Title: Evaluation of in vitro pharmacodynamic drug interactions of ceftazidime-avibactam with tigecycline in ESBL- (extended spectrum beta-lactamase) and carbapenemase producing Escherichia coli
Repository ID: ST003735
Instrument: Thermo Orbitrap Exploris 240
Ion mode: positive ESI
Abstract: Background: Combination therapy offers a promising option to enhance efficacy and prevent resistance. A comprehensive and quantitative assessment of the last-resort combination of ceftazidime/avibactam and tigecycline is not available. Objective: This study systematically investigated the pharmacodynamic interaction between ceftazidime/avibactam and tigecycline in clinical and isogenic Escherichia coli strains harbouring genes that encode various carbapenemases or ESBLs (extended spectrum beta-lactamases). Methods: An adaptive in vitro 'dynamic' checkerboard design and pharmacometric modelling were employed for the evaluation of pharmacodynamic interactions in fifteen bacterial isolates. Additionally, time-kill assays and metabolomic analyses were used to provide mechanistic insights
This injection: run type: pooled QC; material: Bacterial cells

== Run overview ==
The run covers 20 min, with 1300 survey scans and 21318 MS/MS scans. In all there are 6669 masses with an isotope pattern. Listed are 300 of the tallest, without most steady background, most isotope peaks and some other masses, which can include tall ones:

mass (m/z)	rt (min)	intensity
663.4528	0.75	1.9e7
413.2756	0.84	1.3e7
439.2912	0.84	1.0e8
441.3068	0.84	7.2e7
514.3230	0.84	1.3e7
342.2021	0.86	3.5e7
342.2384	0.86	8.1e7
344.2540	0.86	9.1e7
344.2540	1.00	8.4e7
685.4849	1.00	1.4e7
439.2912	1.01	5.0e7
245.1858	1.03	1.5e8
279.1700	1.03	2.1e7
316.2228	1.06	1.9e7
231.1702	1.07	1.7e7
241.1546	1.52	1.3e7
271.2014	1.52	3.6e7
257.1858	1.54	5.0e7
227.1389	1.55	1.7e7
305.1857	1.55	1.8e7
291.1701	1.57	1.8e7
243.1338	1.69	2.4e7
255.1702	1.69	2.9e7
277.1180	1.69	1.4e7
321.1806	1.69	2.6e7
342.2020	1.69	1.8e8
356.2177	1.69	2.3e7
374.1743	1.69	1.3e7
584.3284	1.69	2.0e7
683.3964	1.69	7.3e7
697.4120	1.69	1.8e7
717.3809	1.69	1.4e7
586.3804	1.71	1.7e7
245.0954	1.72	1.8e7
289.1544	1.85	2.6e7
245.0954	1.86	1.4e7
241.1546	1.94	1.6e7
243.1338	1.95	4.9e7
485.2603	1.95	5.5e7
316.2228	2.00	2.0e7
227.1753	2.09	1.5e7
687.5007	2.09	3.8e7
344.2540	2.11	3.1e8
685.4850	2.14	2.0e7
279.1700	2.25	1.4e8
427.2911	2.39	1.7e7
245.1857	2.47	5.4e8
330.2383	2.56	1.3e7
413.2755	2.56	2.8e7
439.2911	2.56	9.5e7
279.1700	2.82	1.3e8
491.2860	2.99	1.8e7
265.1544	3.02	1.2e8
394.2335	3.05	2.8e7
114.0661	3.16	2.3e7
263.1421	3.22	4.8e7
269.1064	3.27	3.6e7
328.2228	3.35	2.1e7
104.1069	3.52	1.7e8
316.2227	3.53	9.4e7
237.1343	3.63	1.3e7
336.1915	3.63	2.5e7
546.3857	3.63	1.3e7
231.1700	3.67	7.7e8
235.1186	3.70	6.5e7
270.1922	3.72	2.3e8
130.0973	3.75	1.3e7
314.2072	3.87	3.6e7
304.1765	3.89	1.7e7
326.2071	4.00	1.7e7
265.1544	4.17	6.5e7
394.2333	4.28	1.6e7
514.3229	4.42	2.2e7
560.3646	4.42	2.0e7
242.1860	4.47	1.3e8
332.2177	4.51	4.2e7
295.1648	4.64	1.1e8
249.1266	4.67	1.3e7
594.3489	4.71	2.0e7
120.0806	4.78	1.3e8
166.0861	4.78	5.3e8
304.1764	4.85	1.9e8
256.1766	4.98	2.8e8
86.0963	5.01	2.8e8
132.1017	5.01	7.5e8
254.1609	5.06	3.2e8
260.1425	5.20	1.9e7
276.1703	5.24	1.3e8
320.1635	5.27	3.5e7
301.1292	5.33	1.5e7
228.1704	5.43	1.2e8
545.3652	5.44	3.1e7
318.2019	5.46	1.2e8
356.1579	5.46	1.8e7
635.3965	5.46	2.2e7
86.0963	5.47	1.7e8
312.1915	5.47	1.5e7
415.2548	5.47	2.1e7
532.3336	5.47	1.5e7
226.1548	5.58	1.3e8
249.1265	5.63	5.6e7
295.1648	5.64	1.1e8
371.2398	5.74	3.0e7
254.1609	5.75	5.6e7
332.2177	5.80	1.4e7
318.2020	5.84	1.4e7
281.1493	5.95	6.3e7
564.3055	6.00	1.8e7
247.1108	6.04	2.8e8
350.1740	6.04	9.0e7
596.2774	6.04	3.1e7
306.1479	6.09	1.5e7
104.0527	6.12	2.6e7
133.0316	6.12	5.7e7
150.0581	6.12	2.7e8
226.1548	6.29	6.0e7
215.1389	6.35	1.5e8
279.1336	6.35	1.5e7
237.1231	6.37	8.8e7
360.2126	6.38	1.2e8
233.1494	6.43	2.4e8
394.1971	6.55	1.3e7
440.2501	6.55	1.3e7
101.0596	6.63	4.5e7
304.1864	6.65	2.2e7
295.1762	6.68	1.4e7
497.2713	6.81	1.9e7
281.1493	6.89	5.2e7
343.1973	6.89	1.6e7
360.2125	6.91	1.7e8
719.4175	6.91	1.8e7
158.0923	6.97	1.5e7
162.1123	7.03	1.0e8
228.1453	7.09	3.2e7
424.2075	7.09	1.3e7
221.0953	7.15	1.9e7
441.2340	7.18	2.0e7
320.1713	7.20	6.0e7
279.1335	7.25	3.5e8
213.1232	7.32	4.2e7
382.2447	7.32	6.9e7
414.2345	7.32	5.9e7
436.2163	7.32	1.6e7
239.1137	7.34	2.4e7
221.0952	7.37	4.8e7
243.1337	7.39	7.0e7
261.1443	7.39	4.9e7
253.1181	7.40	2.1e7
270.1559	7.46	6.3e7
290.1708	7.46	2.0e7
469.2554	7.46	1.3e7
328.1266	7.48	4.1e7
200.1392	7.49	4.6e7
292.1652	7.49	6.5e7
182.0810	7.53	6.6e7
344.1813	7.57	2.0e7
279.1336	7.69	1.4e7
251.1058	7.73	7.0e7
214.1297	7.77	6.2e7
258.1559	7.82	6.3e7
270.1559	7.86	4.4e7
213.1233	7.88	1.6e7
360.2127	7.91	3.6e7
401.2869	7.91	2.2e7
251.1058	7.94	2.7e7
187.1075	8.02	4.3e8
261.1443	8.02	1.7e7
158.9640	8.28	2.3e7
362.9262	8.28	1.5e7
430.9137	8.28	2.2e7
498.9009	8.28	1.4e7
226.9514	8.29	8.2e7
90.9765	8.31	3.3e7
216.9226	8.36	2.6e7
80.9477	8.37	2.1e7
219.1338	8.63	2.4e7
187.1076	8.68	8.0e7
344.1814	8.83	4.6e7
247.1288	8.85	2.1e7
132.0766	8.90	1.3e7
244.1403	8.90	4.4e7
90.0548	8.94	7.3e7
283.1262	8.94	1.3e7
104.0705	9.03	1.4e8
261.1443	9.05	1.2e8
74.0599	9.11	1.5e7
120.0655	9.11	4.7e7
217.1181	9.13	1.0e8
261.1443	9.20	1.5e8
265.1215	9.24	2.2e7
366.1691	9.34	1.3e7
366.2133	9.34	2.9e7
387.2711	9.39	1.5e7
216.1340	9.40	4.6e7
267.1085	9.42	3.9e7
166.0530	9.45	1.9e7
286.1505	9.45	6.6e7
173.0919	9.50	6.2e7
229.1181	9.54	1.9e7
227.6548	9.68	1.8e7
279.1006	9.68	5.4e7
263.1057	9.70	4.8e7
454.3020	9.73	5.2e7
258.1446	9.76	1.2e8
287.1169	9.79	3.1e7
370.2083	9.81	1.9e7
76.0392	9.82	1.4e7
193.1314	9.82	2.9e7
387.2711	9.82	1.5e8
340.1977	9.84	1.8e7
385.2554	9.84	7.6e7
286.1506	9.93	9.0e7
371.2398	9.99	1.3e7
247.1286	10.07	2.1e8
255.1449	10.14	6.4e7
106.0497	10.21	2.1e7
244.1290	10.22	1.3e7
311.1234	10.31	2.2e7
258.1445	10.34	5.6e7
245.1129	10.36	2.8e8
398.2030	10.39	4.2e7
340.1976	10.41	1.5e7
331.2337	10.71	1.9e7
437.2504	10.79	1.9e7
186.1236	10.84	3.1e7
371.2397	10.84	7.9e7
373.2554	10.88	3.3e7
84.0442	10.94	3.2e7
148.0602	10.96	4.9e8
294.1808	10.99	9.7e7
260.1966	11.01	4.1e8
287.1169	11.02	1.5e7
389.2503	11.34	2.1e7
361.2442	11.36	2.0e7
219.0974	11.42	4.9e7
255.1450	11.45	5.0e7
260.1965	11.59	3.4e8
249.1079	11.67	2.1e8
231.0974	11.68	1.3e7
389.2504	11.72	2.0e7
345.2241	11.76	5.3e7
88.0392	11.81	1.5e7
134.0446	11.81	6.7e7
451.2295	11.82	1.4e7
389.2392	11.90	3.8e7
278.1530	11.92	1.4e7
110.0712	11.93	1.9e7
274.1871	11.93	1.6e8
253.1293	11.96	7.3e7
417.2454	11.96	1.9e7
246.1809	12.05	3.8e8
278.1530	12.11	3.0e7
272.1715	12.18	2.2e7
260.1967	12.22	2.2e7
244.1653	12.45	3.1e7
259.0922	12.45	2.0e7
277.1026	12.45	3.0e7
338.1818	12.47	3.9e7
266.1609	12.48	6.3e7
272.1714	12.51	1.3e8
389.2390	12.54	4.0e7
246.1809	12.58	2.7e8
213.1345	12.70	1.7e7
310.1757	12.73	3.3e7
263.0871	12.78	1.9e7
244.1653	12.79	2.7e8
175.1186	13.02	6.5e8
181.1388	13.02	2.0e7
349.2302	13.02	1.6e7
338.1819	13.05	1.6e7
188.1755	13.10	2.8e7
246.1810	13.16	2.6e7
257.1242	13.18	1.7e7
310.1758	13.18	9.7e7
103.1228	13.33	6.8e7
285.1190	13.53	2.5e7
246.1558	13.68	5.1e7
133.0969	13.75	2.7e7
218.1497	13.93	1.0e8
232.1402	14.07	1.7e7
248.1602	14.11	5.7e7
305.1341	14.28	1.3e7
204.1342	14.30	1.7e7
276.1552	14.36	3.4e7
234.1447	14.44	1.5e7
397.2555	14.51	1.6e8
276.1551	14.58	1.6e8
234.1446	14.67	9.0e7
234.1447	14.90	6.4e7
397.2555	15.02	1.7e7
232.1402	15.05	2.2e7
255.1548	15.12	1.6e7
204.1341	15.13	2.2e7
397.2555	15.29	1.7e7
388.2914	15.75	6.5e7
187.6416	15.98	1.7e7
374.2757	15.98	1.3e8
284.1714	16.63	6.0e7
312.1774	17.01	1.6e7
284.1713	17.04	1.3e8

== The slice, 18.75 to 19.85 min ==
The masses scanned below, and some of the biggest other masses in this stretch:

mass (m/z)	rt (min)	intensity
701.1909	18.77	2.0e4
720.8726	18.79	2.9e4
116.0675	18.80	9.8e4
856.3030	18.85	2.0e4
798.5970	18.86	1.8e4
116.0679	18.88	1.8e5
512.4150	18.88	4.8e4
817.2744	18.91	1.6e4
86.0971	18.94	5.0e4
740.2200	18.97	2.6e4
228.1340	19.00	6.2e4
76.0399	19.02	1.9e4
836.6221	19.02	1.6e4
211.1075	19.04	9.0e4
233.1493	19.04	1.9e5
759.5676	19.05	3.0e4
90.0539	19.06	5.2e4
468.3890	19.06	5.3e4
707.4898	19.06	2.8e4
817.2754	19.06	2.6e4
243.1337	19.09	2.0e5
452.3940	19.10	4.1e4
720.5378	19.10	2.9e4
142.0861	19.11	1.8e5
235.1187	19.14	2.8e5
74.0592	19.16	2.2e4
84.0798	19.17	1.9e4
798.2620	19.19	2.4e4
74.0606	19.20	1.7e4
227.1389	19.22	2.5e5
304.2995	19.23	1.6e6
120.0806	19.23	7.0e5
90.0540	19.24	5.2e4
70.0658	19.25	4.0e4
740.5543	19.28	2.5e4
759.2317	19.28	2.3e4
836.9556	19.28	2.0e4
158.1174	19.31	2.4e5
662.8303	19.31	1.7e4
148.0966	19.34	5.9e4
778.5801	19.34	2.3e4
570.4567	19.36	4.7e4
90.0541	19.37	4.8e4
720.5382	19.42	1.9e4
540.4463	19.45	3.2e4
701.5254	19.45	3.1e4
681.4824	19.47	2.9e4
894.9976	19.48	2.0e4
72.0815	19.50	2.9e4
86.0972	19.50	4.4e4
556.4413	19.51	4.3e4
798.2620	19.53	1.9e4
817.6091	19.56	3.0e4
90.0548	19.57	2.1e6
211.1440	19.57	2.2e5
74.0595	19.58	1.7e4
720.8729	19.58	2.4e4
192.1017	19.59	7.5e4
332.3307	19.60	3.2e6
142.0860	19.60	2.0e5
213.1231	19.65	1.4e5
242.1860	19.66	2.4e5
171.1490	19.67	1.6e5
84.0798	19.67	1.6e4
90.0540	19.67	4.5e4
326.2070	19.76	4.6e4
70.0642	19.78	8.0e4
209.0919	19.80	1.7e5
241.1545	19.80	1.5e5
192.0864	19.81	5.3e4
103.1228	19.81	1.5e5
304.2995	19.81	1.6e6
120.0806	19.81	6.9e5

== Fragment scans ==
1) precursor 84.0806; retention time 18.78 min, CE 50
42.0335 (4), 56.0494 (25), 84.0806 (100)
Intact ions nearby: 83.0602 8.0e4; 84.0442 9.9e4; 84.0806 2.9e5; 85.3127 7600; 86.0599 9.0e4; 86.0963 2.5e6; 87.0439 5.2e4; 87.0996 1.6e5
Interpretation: Composition C5H10N+; not identified further.
Assigned peaks:
- 84.0806 = C5H10N+ precursor
- 56.0494 = C3H6N+ (C2H4 lost)
- 42.0335 = C2H4N+ (C3H6 lost)

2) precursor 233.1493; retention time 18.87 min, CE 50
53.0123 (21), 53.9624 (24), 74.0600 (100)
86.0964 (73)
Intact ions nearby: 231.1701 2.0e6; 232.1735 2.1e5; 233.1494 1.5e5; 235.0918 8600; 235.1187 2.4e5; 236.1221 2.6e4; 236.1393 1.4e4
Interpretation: Ion C10H21N2O4+, likely [M+H]+ of C10H20N2O4; structure open.
Assigned peaks:
- 86.0964 = C5H12N+
- 74.0600 = C3H8NO+

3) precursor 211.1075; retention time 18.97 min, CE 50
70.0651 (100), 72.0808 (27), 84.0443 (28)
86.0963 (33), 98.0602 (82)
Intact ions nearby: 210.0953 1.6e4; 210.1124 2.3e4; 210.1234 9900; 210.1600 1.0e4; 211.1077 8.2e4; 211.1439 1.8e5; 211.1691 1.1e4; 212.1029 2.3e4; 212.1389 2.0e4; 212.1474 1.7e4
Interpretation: Composition C10H15N2O3+; not identified further.
Assigned peaks:
- 98.0602 = C5H8NO+
- 86.0963 = C5H12N+
- 84.0443 = C4H6NO+
- 72.0808 = C4H10N+
- 70.0651 = C4H8N+

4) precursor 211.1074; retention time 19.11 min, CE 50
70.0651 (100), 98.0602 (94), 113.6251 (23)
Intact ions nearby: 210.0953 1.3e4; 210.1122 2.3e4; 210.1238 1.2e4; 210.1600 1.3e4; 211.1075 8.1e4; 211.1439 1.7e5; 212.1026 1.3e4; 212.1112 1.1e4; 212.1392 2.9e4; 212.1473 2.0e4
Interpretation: Ion C10H15N2O3+, likely [M+H]+ of C10H14N2O3; structure open. The spectrum may be mixed.
Assigned peaks:
- 98.0602 = C5H8NO+
- 70.0651 = C4H8N+

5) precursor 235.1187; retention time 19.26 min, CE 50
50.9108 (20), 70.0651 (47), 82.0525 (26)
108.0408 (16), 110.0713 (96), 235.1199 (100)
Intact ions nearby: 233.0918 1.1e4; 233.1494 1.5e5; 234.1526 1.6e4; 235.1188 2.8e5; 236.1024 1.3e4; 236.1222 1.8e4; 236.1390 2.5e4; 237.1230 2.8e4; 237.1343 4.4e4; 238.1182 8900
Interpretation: C11H14N4O2, seen as [M+H]+; assigned to Cyclo(his-pro), O=C1C(Cc2cnc[nH]2)N=C(O)C2CCCN12. Likely class: Carboxylic acids and derivatives.
Structure candidates for C11H14N4O2 [M+H]+, most likely first:
- Cyclo(his-pro), O=C1C(Cc2cnc[nH]2)N=C(O)C2CCCN12 (0.96)
- something else (0.04)
Assigned peaks:
- 235.1199 = C11H15N4O2+ precursor
- 110.0713 = C5H8N3+ histidine immonium
- 70.0651 = C4H8N+ pyrrolinium (proline/pyrrolidine immonium)

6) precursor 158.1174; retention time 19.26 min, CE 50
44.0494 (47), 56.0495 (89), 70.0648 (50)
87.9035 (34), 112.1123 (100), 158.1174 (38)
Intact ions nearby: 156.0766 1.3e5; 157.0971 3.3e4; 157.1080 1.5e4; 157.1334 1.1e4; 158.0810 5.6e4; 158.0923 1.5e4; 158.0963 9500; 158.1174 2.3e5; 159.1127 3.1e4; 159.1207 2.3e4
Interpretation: Ion C8H16NO2+, likely [M+H]+ of C8H15NO2; structure open. Likely class: Carboxylic acids and derivatives.
Assigned peaks:
- 158.1174 = C8H16NO2+ precursor
- 112.1123 = C7H14N+ (CH2O2 lost)
- 70.0648 = C4H8N+ (C4H8O2 lost)
- 56.0495 = C3H6N+
- 44.0494 = C2H6N+

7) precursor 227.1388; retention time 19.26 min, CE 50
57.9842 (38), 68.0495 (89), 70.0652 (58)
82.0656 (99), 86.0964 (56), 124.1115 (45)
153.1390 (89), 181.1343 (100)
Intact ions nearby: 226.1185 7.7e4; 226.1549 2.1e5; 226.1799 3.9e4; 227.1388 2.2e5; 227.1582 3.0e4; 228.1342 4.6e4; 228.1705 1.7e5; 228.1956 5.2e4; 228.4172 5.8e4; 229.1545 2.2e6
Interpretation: Ion C11H19N2O3+, likely [M+H]+ of C11H18N2O3; structure open.
Structure candidates for C11H18N2O3 [M+H]+, most likely first:
- cyclo(L-Leu-L-4-Hyp), CC(C)CC1NC(=O)C2CC(O)CN2C1=O (0.12)
- CC(C)CC1NC(=O)C2C(O)CCN2C1=O (0.10)
- CCC(C)C1NC(=O)C2C(O)CCN2C1=O (0.07)
- CCC(C)C1NC(=O)C2CCC(O)N2C1=O (0.04)
- Staphyloamide A, CCC(C)C1NC(=O)C2(O)CCCN2C1=O (0.04)
- something else (0.63)
Assigned peaks:
- 181.1343 = C10H17N2O+ (CH2O2 lost)
- 153.1390 = C9H17N2+ (C2H2O3 lost)
- 124.1115 = C8H14N+
- 86.0964 = C5H12N+
- 82.0656 = C5H8N+
- 70.0652 = C4H8N+
- 68.0495 = C4H6N+

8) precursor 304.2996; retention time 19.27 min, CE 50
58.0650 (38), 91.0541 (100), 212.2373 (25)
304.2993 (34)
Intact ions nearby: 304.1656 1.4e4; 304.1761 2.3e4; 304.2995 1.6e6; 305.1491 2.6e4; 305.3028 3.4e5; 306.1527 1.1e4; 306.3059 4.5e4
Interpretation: Composition C21H38N+; not identified further.
Assigned peaks:
- 304.2993 = C21H38N+ precursor
- 212.2373 = C14H30N+ (C7H8 lost)
- 91.0541 = C7H7+
- 58.0650 = C3H8N+

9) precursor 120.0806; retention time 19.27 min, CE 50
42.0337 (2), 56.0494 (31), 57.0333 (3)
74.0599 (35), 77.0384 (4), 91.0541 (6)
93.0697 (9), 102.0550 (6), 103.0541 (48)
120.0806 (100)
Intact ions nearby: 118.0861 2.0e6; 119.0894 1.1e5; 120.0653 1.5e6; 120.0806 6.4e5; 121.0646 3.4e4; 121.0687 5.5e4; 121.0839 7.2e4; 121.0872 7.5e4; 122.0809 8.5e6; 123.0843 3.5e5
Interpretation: Composition C8H10N+; not identified further. May be an in-source fragment.
Assigned peaks:
- 120.0806 = C8H10N+ precursor
- 103.0541 = C8H7+ (NH3 lost)
- 93.0697 = C7H9+ (HCN lost)
- 91.0541 = C7H7+ (CH3N lost)
- 77.0384 = C6H5+ (C2H5N lost)
- 56.0494 = C3H6N+ (C5H4 lost)
- 42.0337 = C2H4N+ (C6H6 lost)

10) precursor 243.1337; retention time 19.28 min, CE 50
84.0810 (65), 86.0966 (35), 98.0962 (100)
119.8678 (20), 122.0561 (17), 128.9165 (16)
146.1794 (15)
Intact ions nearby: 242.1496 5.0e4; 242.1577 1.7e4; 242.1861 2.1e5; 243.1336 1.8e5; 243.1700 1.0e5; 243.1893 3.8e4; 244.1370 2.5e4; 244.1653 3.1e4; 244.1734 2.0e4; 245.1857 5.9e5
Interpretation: Composition C11H19N2O4+; not identified further.
Assigned peaks:
- 98.0962 = C6H12N+
- 86.0966 = C5H12N+
- 84.0810 = C5H10N+

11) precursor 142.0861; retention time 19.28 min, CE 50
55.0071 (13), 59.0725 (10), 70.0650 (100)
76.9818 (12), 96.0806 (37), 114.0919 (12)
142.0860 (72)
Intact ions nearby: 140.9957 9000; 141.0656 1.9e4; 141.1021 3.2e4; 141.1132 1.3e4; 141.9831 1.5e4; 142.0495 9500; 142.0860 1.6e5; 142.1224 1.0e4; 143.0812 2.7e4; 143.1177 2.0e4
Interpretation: Composition C7H12NO2+; not identified further.
Structure candidates for C7H11NO2 [M+H]+, most likely first:
- CC1OC(=O)C2CCCN12 (0.18)
- something else (0.82)
Assigned peaks:
- 142.0860 = C7H12NO2+ precursor
- 114.0919 = C6H12NO+ (CO lost)
- 96.0806 = C6H10N+ (CH2O2 lost)
- 70.0650 = C4H8N+ (C3H4O2 lost)

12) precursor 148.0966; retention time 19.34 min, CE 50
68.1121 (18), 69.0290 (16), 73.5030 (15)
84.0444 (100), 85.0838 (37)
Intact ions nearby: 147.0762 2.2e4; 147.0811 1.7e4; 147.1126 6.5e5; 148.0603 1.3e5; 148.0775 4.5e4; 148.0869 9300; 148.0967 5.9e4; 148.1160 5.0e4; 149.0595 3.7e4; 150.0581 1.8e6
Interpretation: Composition C6H14NO3+; not identified further. The spectrum may be mixed.
Assigned peaks:
- 84.0444 = C4H6NO+

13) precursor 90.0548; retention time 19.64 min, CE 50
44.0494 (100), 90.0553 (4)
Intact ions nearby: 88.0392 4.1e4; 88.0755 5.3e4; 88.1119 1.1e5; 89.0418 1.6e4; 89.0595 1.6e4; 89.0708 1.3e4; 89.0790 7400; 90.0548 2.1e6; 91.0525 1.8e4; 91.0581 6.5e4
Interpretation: Composition C3H8NO2+; not identified further.
Structure candidates for C3H7NO2 [M+H]+, most likely first:
- Alanine, CC(N)C(=O)O (0.34)
- something else (0.66)
Assigned peaks:
- 90.0553 = C3H8NO2+ precursor
- 44.0494 = C2H6N+ (CH2O2 lost)

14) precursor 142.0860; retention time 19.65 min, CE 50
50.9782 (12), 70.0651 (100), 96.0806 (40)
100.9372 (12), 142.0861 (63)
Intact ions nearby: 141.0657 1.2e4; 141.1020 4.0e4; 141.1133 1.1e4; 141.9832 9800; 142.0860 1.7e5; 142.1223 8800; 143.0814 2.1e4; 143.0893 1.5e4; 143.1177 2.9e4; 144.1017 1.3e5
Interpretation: Composition C7H12NO2+; not identified further.
Assigned peaks:
- 142.0861 = C7H12NO2+ precursor
- 96.0806 = C6H10N+ (CH2O2 lost)
- 70.0651 = C4H8N+ (C3H4O2 lost)

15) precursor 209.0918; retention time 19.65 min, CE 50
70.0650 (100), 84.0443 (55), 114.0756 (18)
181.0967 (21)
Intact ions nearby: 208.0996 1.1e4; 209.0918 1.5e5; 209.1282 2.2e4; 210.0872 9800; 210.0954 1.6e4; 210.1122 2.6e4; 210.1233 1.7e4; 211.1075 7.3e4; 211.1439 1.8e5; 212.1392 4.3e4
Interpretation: Composition C10H13N2O3+; not identified further. Likely class: Carboxylic acids and derivatives.
Structure candidates, most likely first:
- 1,7-diazatricyclo[7.3.0.03,7]dodecane-2,6,8-trione, O=C1C2CCC(=O)N2C(=O)C2CCCN12 as [M+H]+ (0.21)
- Cyclo(Pro-Glu), O=C(O)CCC1NC(=O)C2CCCN2C1=O as [M+H-H2O]+ (0.10)
- PyroGlu-Pro, O=C1CCC(C(=O)N2CCCC2C(=O)O)N1 as [M+H-H2O]+ (0.06)
- something else (0.63)
Assigned peaks:
- 181.0967 = C9H13N2O2+ (CO lost)
- 84.0443 = C4H6NO+
- 70.0650 = C4H8N+

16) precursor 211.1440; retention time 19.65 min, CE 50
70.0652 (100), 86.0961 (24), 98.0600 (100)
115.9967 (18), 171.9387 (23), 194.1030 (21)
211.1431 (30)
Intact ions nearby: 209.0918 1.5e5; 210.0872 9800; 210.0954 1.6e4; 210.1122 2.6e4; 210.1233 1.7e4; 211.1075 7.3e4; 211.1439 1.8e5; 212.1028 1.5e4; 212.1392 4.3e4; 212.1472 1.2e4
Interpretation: Composition C11H19N2O2+; not identified further. Likely class: Carboxylic acids and derivatives.
Assigned peaks:
- 211.1431 = C11H19N2O2+ precursor
- 98.0600 = C5H8NO+
- 86.0961 = C5H12N+
- 70.0652 = C4H8N+

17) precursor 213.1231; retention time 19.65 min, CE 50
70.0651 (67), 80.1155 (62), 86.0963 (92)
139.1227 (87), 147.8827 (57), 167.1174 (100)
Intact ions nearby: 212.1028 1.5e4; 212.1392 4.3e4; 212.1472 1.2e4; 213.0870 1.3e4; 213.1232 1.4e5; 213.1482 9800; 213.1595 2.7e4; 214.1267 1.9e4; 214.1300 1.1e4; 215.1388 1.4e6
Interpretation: Ion C10H17N2O3+, likely [M+H]+ of C10H16N2O3; structure open. Likely class: Carboxylic acids and derivatives.
Assigned peaks:
- 167.1174 = C9H15N2O+ (CH2O2 lost)
- 139.1227 = C8H15N2+ (C2H2O3 lost)
- 86.0963 = C5H12N+
- 70.0651 = C4H8N+

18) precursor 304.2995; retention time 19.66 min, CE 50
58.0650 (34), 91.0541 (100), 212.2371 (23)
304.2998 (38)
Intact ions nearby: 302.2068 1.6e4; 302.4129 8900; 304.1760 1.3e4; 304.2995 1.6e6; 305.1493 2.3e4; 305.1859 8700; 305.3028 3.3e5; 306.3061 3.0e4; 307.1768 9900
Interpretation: Composition C21H38N+; not identified further. Likely class: Benzene and substituted derivatives.
Assigned peaks:
- 304.2998 = C21H38N+ precursor
- 212.2371 = C14H30N+ (C7H8 lost)
- 91.0541 = C7H7+
- 58.0650 = C3H8N+

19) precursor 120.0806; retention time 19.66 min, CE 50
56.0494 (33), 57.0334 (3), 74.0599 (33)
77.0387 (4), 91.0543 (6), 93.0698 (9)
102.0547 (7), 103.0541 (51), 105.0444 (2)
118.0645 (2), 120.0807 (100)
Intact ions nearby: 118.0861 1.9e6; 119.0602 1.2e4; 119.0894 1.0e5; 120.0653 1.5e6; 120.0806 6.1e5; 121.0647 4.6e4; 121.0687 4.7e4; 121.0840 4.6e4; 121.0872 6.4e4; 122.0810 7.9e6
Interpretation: Composition C8H10N+; not identified further. May be an in-source fragment.
Assigned peaks:
- 120.0807 = C8H10N+ precursor
- 103.0541 = C8H7+ (NH3 lost)
- 93.0698 = C7H9+ (HCN lost)
- 91.0543 = C7H7+ (CH3N lost)
- 77.0387 = C6H5+ (C2H5N lost)
- 56.0494 = C3H6N+ (C5H4 lost)

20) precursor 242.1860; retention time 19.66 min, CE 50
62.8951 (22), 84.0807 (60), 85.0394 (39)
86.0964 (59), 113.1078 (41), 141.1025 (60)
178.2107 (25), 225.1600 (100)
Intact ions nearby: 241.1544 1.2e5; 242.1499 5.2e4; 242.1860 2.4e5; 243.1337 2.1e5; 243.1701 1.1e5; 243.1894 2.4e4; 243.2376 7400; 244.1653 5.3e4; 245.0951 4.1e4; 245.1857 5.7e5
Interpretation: Ion C12H24N3O2+, likely [M+H]+ of C12H23N3O2; structure open.
Structure candidates for C12H23N3O2 [M+H]+, most likely first:
- 3-(4-aminobutyl)-6-(2-methylpropyl)piperazine-2,5-dione, CC(C)CC1NC(=O)C(CCCCN)NC1=O (0.34)
- 3-(4-aminobutyl)-6-[(2S)-butan-2-yl]piperazine-2,5-dione, CCC(C)C1NC(=O)C(CCCCN)NC1=O (in silico) (0.12)
- something else (0.54)
Assigned peaks:
- 225.1600 = C12H21N2O2+ (NH3 lost)
- 141.1025 = C7H13N2O+
- 113.1078 = C6H13N2+
- 86.0964 = C5H12N+
- 85.0394 = C3H5N2O+
- 84.0807 = C5H10N+

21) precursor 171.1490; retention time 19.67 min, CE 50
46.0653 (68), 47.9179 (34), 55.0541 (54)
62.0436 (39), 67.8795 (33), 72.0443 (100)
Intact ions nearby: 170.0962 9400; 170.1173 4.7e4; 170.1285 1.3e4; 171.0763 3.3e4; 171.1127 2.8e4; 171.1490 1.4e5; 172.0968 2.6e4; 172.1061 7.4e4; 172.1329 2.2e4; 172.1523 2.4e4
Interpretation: Ion C9H19N2O+, likely [M+H]+ of C9H18N2O; structure open.
Structure candidates for C9H18N2O [M+H]+, most likely first:
- 3-Cyclohexyl-1,1-dimethylurea, CN(C)C(=O)NC1CCCCC1 (0.25)
- something else (0.75)
Assigned peaks:
- 72.0443 = C3H6NO+ (C6H13N lost)
- 55.0541 = C4H7+
- 46.0653 = C2H8N+

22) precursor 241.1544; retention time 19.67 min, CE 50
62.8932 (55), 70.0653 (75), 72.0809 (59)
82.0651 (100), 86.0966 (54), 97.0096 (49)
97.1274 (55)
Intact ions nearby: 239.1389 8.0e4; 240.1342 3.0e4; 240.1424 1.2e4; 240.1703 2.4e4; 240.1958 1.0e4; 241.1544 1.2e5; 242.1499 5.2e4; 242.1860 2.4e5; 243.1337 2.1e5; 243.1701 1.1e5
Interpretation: Composition C12H21N2O3+; not identified further.
Assigned peaks:
- 86.0966 = C5H12N+
- 82.0651 = C5H8N+
- 72.0809 = C4H10N+
- 70.0653 = C4H8N+

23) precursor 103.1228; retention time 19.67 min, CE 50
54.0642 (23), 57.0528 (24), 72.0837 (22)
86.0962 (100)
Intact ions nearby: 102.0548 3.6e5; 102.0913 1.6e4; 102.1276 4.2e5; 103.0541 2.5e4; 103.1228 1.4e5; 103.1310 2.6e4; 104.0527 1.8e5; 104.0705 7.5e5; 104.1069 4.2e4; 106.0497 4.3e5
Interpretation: Ion C5H15N2+, likely [M+H]+ of C5H14N2; structure open.
Structure candidates for C5H14N2 [M+H]+, most likely first:
- N-Methylputrescine, CNCCCCN (0.34)
- something else (0.66)
Assigned peaks:
- 86.0962 = C5H12N+ (NH3 lost)

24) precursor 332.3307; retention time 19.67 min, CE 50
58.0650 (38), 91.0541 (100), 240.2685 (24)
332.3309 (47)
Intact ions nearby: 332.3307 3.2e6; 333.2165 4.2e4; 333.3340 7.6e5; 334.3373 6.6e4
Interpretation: [M]+ of C23H42N: Benzyl-dimethyl-tetradecylammonium, CCCCCCCCCCCCCC[N+](C)(C)Cc1ccccc1, or an isomer much like it. Likely class: Benzene and substituted derivatives.
Assigned peaks:
- 332.3309 = C23H42N+ precursor
- 240.2685 = C16H34N+ (C7H8 lost)
- 91.0541 = C7H7+
- 58.0650 = C3H8N+

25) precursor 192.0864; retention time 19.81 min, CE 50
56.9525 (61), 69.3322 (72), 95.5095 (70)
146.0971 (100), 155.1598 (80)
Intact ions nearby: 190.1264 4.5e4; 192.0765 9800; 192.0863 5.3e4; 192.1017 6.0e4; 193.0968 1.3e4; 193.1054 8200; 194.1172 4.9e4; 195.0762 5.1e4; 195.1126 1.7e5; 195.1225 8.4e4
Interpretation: Ion formula probably C7H14NO5+. Much of the strong signal is not assigned to this ion. The spectrum may be mixed.

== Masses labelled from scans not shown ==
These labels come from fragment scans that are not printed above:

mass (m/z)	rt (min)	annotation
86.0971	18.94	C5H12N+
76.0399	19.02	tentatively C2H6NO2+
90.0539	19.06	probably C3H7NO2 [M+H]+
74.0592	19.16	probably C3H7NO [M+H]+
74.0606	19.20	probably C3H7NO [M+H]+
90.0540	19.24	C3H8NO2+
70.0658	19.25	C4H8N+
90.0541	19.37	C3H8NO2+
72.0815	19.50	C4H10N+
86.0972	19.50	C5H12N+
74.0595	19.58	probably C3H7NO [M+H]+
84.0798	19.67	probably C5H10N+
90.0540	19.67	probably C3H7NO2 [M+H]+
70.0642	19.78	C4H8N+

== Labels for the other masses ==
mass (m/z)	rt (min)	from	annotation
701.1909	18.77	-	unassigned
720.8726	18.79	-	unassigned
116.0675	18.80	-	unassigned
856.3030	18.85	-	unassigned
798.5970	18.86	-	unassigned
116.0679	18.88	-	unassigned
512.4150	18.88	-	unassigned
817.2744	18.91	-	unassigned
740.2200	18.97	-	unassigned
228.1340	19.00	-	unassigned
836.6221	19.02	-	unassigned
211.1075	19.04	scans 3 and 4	probably C10H14N2O3 [M+H]+ (the spectrum may be mixed)
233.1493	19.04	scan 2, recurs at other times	probably C10H20N2O4 [M+H]+ (perhaps background, or a peak's tail)
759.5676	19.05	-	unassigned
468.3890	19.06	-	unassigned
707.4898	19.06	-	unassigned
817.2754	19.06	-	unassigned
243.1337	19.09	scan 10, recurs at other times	C11H19N2O4+ (perhaps background, or a peak's tail)
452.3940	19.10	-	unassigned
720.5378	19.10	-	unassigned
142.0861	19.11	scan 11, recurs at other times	C7H12NO2+ (perhaps background, or a peak's tail)
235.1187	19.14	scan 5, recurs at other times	Cyclo(his-pro), C11H14N4O2 [M+H]+ (perhaps background, or a peak's tail)
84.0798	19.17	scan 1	C5H10N+
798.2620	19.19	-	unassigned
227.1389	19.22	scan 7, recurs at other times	probably C11H18N2O3 [M+H]+ (perhaps background, or a peak's tail)
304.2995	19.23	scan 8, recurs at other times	C21H38N+ (perhaps background, or a peak's tail)
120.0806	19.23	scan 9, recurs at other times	C8H10N+ (perhaps background, or a peak's tail)
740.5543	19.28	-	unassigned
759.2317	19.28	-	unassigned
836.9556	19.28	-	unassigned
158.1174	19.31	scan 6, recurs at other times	probably C8H15NO2 [M+H]+ (perhaps background, or a peak's tail)
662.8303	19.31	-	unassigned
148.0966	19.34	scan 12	C6H14NO3+ (the spectrum may be mixed)
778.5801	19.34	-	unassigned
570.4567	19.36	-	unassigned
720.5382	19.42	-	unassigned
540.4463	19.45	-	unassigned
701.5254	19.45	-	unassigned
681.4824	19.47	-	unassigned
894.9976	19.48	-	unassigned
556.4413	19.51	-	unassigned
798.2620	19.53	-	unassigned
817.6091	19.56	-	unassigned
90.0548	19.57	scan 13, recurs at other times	C3H8NO2+ (perhaps background, or a peak's tail)
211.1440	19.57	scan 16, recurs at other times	C11H19N2O2+ (perhaps background, or a peak's tail)
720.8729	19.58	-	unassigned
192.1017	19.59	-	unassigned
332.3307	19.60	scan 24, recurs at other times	Benzyl-dimethyl-tetradecylammonium or an isomer, C23H42N [M]+, usually a lab contaminant (perhaps background, or a peak's tail)
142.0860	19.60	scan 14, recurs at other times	C7H12NO2+ (perhaps background, or a peak's tail)
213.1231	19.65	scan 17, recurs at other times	probably C10H16N2O3 [M+H]+ (perhaps background, or a peak's tail)
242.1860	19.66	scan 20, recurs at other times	probably C12H23N3O2 [M+H]+ (perhaps background, or a peak's tail)
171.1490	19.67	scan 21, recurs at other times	probably C9H18N2O [M+H]+ (perhaps background, or a peak's tail)
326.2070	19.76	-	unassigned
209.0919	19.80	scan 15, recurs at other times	C10H13N2O3+ (perhaps background, or a peak's tail)
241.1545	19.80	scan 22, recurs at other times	C12H21N2O3+ (perhaps background, or a peak's tail)
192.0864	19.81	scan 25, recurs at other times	tentatively C7H14NO5+ (the spectrum may be mixed) (perhaps background, or a peak's tail)
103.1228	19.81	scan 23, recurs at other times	probably C5H14N2 [M+H]+ (perhaps background, or a peak's tail)
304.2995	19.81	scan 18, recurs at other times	C21H38N+ (perhaps background, or a peak's tail)
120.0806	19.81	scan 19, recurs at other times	C8H10N+ (perhaps background, or a peak's tail)